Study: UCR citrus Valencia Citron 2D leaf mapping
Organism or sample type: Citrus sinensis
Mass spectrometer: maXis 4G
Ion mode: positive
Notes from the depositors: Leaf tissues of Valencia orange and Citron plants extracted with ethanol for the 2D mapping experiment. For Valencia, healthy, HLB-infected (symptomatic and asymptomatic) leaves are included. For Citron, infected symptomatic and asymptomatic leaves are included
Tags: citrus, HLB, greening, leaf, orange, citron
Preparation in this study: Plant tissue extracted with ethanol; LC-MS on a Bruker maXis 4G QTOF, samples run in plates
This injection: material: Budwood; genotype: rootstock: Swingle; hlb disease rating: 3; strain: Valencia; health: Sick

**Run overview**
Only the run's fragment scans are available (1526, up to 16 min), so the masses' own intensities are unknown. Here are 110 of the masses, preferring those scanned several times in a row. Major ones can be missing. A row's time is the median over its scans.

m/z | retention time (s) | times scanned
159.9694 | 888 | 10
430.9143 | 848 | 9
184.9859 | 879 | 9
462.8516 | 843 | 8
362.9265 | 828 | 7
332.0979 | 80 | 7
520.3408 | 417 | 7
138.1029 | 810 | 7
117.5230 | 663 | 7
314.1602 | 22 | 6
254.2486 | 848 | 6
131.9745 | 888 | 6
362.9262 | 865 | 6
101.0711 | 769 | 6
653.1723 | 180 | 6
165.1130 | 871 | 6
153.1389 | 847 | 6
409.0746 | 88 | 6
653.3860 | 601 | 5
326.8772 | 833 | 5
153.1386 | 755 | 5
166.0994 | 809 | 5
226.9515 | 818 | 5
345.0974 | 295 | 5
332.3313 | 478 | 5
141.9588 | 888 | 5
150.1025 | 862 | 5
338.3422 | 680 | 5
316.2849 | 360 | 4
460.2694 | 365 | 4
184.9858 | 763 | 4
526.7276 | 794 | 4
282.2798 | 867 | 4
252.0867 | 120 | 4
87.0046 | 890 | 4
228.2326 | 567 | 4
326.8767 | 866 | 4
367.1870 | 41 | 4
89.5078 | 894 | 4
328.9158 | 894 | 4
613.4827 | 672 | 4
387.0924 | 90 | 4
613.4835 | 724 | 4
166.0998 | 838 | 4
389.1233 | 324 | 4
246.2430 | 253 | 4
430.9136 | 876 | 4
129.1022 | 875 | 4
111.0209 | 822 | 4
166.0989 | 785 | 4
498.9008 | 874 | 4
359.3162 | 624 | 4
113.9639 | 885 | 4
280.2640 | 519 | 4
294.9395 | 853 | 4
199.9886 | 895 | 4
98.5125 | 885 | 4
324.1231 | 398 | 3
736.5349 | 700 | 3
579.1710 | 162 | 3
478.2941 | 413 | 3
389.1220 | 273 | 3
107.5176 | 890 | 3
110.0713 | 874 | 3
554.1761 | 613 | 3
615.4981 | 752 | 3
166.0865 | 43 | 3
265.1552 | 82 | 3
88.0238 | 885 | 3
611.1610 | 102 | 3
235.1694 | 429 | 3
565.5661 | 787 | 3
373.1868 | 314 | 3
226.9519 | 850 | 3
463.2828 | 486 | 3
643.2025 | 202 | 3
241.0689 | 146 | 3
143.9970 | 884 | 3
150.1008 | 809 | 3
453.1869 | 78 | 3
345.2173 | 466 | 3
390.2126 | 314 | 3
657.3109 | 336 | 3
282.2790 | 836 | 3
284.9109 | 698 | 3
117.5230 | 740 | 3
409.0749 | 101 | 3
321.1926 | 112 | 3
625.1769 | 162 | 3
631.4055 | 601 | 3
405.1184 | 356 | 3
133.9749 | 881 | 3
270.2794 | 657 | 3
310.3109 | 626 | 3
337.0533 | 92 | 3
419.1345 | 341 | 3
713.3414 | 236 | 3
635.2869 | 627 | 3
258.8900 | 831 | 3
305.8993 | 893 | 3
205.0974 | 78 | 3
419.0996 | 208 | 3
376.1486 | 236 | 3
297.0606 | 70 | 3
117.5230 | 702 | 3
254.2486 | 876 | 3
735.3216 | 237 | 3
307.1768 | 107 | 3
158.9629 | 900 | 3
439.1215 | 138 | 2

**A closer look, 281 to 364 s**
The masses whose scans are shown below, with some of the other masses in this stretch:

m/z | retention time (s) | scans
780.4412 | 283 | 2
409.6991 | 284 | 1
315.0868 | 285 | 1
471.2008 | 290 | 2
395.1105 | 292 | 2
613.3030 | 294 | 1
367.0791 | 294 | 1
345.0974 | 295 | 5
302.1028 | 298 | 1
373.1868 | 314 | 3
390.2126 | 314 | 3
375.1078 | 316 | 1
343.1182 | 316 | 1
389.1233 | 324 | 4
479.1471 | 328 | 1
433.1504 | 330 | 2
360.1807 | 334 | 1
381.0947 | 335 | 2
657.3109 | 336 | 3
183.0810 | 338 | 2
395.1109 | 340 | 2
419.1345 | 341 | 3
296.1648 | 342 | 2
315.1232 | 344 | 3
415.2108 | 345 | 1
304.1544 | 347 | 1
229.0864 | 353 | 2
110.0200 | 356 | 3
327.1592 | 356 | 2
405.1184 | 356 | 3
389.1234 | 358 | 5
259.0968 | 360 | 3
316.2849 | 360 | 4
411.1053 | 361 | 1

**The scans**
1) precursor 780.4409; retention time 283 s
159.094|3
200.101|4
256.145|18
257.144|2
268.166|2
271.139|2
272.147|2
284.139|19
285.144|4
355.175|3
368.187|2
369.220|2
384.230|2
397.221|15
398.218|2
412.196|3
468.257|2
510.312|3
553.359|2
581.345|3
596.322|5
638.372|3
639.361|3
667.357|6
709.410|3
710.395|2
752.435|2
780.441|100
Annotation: C39H58N9O8+; most likely C39H57N9O8 as [M+H]+. No structure assigned. (p = 0.94). Class: Carboxylic acids and derivatives.
Fragment ions:
780.441 = C39H58N9O8+ (precursor)
710.395 = C35H52N9O7+ (loss of C4H6O)
268.166 = C13H22N3O3+

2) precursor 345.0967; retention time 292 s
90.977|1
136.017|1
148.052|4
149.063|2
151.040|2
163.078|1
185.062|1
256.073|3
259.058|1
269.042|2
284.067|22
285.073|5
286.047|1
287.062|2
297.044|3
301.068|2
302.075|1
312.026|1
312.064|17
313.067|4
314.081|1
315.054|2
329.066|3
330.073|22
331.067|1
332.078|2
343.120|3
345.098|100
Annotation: C18H17O7+; most likely C18H16O7 as [M+H]+. No structure assigned. (p = 0.97).
Fragment ions:
345.098 = C18H17O7+ (precursor)
329.066 = C17H13O7+ (loss of CH4)
301.068 = C16H13O6+ (loss of C2H4O)
269.042 = C15H9O5+ (loss of C3H8O2)
259.058 = C14H11O5+ (loss of C4H6O2)
151.040 = C8H7O3+ (loss of C10H10O4)
Structure candidates for C18H16O7 [M+H]+, most likely first:
0.50 Cirsilineol, COc1cc(-c2cc(=O)c3c(O)c(OC)c(OC)cc3o2)ccc1O
0.31 Eupatorin, COc1ccc(-c2cc(=O)c3c(O)c(OC)c(OC)cc3o2)cc1O
0.19 not listed

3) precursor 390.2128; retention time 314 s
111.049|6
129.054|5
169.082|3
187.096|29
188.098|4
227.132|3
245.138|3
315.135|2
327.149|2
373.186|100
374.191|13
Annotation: C18H32NO8+; most likely C18H28O8 as [M+NH4]+. No structure assigned. (p = 0.98).
Fragment ions:
373.186 = C18H29O8+ (loss of NH3)
187.096 = C9H15O4+
129.054 = C6H9O3+
Structure candidates for C18H28O8 [M+NH4]+, most likely first:
0.09 O=C1CCCCC(=O)OCCCOC(=O)CCCCC(=O)OCCCO1 (in silico)
0.05 CC1COC(=O)CCCCC(=O)OC(C)COC(=O)CCCCC(=O)O1 (in silico)
0.03 CC1COC(=O)CCCCC(=O)OCC(C)OC(=O)CCCCC(=O)O1 (in silico)
0.83 not listed

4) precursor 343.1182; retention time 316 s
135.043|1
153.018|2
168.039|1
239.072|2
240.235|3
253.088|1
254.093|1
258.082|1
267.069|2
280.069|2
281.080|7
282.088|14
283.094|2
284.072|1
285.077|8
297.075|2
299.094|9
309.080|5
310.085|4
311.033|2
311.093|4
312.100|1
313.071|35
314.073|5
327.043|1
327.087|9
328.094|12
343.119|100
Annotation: [M+H]+ of C19H18O6. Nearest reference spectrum Scutellarein tetramethyl ether, COc1ccc(-c2cc(=O)c3c(OC)c(OC)c(OC)cc3o2)cc1; the fit is partial, so an isomer is as likely.
Fragment ions:
343.119 = C19H19O6+ (precursor)
327.087 = C18H15O6+ (loss of CH4)
313.071 = C17H13O6+ (loss of C2H6)
311.093 = C18H15O5+ (loss of CH4O)
299.094 = C17H15O5+ (loss of C2H4O)
297.075 = C17H13O5+ (loss of C2H6O)
285.077 = C16H13O5+ (loss of C3H6O)
281.080 = C17H13O4+ (loss of C2H6O2)
239.072 = C15H11O3+ (loss of C4H8O3)
153.018 = C7H5O4+ (loss of C12H14O2)
135.043 = C8H7O2+

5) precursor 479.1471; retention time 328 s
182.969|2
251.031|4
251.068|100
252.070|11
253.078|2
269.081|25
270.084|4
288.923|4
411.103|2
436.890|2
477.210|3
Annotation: Ion formula C28H24NaO6+; adduct and structure open. (p = 0.99). Class: Coumarins and derivatives.
Fragment ions:
269.081 = C16H13O4+

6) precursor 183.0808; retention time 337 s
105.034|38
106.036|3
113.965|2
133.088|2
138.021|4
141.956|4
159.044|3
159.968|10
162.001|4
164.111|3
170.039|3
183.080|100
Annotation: C13H10O, seen as [M+H]+; assigned to Benzophenone, O=C(c1ccccc1)c1ccccc1. (p = 0.90).
Fragment ions:
183.080 = C13H11O+ (precursor)
105.034 = C7H5O+ benzoyl
Structure candidates for C13H10O [M+H]+, most likely first:
0.90 Benzophenone, O=C(c1ccccc1)c1ccccc1
0.10 not listed

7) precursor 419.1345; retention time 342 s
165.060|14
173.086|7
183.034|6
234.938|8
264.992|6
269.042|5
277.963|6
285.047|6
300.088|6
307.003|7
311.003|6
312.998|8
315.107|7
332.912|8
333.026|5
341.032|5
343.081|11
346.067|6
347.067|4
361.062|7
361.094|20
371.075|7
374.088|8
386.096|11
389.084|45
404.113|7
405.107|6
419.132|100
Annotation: C21H23O9+; most likely C21H22O9 as [M+H]+. No structure assigned. (p = 0.87). Class: Flavonoids.
Fragment ions:
419.132 = C21H23O9+ (precursor)
389.084 = C19H17O9+ (loss of C2H6)
371.075 = C19H15O8+
361.094 = C18H17O8+ (loss of C3H6O)
343.081 = C18H15O7+ (loss of C3H8O2)
333.026 = C15H9O9+ (loss of C6H14)
315.107 = C14H19O8+ (loss of C7H4O)
269.042 = C15H9O5+ (loss of C6H14O4)
Structure candidates for C21H22O9 [M+H]+, most likely first:
0.32 Natsudaidain, COc1ccc(-c2oc3c(OC)c(OC)c(OC)c(OC)c3c(=O)c2O)cc1OC
0.06 8-Hydroxy-3,5,7,3',4',5'-hexamethoxyflavone, COc1cc(-c2oc3c(O)c(OC)cc(OC)c3c(=O)c2OC)cc(OC)c1OC
0.62 not listed

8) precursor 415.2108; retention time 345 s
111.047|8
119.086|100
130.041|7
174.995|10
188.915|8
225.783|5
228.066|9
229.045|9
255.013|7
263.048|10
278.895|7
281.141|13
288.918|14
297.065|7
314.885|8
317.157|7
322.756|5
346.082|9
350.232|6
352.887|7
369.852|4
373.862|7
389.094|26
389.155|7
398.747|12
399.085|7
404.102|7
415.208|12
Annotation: C24H31O6+; most likely C24H30O6 as [M+H]+. No structure assigned. A better scan would help confirm this. (p = 0.73).
Fragment ions:
415.208 = C24H31O6+ (precursor)
119.086 = C9H11+

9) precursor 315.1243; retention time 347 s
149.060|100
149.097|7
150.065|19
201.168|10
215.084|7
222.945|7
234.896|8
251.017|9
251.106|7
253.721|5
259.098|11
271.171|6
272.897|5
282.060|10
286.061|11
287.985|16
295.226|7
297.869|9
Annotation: Likely Diethylene glycol dibenzoate, O=C(OCCOCCOC(=O)c1ccccc1)c1ccccc1 (C18H18O5, [M+H]+). A better scan would help confirm this. (p = 0.76).
Fragment ions:
259.098 = C15H15O4+ (loss of C3H4O)
251.106 = C17H15O2+ (loss of CH2O2 + H2O)
215.084 = C17H11+
149.097 = C10H13O+ (loss of C8H6O4)
149.060 = C9H9O2+ (loss of C9H10O3)
Structure candidates for C18H18O5 [M+H]+, most likely first:
0.76 Diethylene glycol dibenzoate, O=C(OCCOCCOC(=O)c1ccccc1)c1ccccc1
0.24 not listed

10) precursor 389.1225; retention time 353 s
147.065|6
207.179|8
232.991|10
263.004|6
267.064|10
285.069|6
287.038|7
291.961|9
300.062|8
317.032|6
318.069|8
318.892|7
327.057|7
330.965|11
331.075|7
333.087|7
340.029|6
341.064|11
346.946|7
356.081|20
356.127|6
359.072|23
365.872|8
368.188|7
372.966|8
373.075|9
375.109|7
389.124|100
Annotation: Ion formula C20H21O8+; adduct and structure open. A better scan would help confirm this.

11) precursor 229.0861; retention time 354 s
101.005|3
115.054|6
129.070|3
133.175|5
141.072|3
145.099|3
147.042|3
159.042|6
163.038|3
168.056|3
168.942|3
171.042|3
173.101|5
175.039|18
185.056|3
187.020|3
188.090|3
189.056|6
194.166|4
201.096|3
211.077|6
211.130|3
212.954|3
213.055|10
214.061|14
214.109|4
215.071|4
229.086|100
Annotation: Ion formula C14H13O3+; adduct and structure open.

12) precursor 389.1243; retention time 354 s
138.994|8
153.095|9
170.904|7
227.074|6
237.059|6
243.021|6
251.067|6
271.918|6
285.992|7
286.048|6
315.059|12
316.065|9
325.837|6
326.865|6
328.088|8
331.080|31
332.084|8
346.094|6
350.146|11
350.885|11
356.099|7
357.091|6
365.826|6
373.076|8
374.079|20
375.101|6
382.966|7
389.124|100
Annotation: Ion formula C20H21O8+; adduct and structure open. A better scan would help confirm this.

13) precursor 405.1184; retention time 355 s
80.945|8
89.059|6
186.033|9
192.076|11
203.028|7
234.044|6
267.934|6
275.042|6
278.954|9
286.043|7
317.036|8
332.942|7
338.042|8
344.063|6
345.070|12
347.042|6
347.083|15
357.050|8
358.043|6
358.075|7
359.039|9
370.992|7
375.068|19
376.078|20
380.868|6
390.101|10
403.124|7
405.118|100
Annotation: Ion formula C20H21O9+; adduct and structure open. A better scan would help confirm this.

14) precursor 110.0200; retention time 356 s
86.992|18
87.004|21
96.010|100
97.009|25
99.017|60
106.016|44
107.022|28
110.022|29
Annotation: Reads as inorganic or metal-containing ion. A better scan would help confirm this. (p = 0.79)

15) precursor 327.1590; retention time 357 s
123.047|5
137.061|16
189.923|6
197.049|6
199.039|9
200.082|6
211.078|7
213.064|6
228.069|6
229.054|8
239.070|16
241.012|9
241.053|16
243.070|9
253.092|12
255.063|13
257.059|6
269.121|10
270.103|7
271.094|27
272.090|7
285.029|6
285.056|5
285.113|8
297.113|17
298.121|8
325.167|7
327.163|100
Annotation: Losses from the precursor: C3H6 to 285.113, C4H8 to 271.094. Formula: undetermined. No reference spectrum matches.

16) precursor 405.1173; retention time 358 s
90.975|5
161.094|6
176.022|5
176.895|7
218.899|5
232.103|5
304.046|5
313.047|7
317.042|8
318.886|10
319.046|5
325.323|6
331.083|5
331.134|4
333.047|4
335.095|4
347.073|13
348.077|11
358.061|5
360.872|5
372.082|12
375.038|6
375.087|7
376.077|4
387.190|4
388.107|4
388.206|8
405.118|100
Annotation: Ion formula C20H21O9+; adduct and structure open. A better scan would help confirm this.

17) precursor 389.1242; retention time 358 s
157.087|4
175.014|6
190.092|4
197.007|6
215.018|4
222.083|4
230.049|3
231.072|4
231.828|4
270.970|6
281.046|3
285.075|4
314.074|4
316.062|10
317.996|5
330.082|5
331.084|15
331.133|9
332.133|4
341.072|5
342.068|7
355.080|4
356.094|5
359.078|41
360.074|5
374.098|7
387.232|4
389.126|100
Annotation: C20H21O8+; most likely C20H20O8 as [M+H]+. No structure assigned. (p = 0.87).
Fragment ions:
389.126 = C20H21O8+ (precursor)
359.078 = C18H15O8+ (loss of C2H6)
355.080 = C19H15O7+
331.084 = C17H15O7+ (loss of C3H6O)
285.075 = C16H13O5+ (loss of C4H8O3)
215.018 = C8H7O7+ (loss of C12H14O)
197.007 = C8H5O6+ (loss of C12H16O2)
157.087 = C8H13O3+
Structure candidates for C20H20O8 [M+H]+, most likely first:
0.07 5-Demethylnobiletin, COc1ccc(-c2cc(=O)c3c(O)c(OC)c(OC)c(OC)c3o2)cc1OC
0.04 5-Hydroxyauranetin, COc1ccc(-c2oc3c(OC)c(OC)c(OC)c(O)c3c(=O)c2OC)cc1
0.89 not listed

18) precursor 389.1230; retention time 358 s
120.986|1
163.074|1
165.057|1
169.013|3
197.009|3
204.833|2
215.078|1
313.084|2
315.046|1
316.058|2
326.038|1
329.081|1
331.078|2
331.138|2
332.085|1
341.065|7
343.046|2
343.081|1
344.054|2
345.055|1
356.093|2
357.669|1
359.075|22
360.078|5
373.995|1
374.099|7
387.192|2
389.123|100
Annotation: [M+H]+ of C20H20O8: 5-Demethylnobiletin, COc1ccc(-c2cc(=O)c3c(O)c(OC)c(OC)c(OC)c3o2)cc1OC, or an isomer much like it. (p = 0.95).
Fragment ions:
389.123 = C20H21O8+ (precursor)
359.075 = C18H15O8+ (loss of C2H6)
343.081 = C18H15O7+ (loss of C2H6O)
341.065 = C18H13O7+
331.078 = C17H15O7+ (loss of C3H6O)
197.009 = C8H5O6+ (loss of C12H16O2)
169.013 = C7H5O5+
Structure candidates for C20H20O8 [M+H]+, most likely first:
0.42 5-Demethylnobiletin, COc1ccc(-c2cc(=O)c3c(O)c(OC)c(OC)c(OC)c3o2)cc1OC
0.07 UNII-8YB4C23QVN, COc1ccc(-c2cc(=O)c3c(OC)c(OC)c(O)c(OC)c3o2)cc1OC
0.51 not listed

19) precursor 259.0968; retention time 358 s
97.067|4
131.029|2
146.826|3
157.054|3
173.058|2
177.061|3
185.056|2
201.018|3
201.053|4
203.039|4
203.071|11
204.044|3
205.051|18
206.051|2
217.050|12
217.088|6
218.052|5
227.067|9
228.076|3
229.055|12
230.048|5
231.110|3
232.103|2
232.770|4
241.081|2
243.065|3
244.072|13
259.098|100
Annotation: Ion formula C15H15O4+; adduct and structure open.

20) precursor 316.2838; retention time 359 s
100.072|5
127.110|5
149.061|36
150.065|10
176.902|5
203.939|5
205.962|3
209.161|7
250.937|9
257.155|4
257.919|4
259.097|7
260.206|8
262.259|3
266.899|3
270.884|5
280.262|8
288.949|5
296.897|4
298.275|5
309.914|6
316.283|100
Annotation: Tentative composition C18H38NO3+.

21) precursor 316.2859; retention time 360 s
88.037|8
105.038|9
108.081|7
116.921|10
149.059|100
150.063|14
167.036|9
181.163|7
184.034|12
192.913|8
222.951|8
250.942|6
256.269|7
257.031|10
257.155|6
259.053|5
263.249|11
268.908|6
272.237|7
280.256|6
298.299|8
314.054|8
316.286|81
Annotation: Ion formula C18H38NO3+; adduct and structure open. A better scan would help confirm this.

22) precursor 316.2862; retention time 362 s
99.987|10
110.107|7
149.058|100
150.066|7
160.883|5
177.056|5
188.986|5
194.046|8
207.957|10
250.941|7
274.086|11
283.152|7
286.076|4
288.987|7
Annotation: Ion formula C18H38NO3+; adduct and structure open. A better scan would help confirm this.

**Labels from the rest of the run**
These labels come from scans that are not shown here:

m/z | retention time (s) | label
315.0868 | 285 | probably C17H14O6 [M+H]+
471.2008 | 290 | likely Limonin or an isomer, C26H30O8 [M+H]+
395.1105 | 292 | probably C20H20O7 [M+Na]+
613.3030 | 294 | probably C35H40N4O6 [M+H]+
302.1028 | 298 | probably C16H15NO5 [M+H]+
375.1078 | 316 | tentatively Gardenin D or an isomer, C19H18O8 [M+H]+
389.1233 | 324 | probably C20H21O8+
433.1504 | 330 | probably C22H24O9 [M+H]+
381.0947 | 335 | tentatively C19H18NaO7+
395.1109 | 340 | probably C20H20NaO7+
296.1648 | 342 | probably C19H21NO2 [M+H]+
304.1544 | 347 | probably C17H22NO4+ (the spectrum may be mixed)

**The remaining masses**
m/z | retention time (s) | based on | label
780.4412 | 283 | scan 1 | probably C39H57N9O8 [M+H]+
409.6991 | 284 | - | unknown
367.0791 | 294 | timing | probably [M+Na]+ of the molecule that gives 345.0974 (C18H16O7)
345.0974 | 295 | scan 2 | probably C18H16O7 [M+H]+
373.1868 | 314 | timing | probably [M+H]+ of the molecule that gives 390.2126 (C18H28O8)
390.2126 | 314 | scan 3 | probably C18H28O8 [M+NH4]+
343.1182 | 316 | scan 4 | tentatively Scutellarein tetramethyl ether or an isomer, C19H18O6 [M+H]+
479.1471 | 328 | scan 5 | C28H24NaO6+
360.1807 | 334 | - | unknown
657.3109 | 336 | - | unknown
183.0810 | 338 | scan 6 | Benzophenone, C13H10O [M+H]+, usually a lab contaminant
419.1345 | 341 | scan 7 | probably C21H22O9 [M+H]+
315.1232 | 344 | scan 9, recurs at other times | likely Diethylene glycol dibenzoate, C18H18O5 [M+H]+, usually a lab contaminant (perhaps background, or a peak's tail)
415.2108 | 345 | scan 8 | probably C24H30O6 [M+H]+
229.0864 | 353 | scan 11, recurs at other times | probably C14H13O3+ (perhaps background, or a peak's tail)
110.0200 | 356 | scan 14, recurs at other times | probably an inorganic or metal-containing ion (perhaps background, or a peak's tail)
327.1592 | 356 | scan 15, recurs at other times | unknown (perhaps background, or a peak's tail)
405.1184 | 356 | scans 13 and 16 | probably C20H21O9+
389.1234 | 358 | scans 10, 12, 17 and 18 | 5-Demethylnobiletin or an isomer, C20H20O8 [M+H]+
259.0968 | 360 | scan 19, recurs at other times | probably C15H15O4+ (perhaps background, or a peak's tail)
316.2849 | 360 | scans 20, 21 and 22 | tentatively C18H38NO3+
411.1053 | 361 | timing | probably [M+Na]+ of the molecule that gives 389.1234 (5-Demethylnobiletin or an isomer)

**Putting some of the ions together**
- At 295 s, 2 masses probably come from one molecule, C18H16O7: 345.0974 [M+H]+ and 367.0791 [M+Na]+.
- At 314 s, 2 masses probably come from one molecule, C18H28O8: 390.2126 [M+NH4]+ and 373.1868 [M+H]+.
- At 358 s, 2 masses probably come from one molecule, 5-Demethylnobiletin or an isomer (C20H20O8): 389.1234 [M+H]+ and 411.1053 [M+Na]+.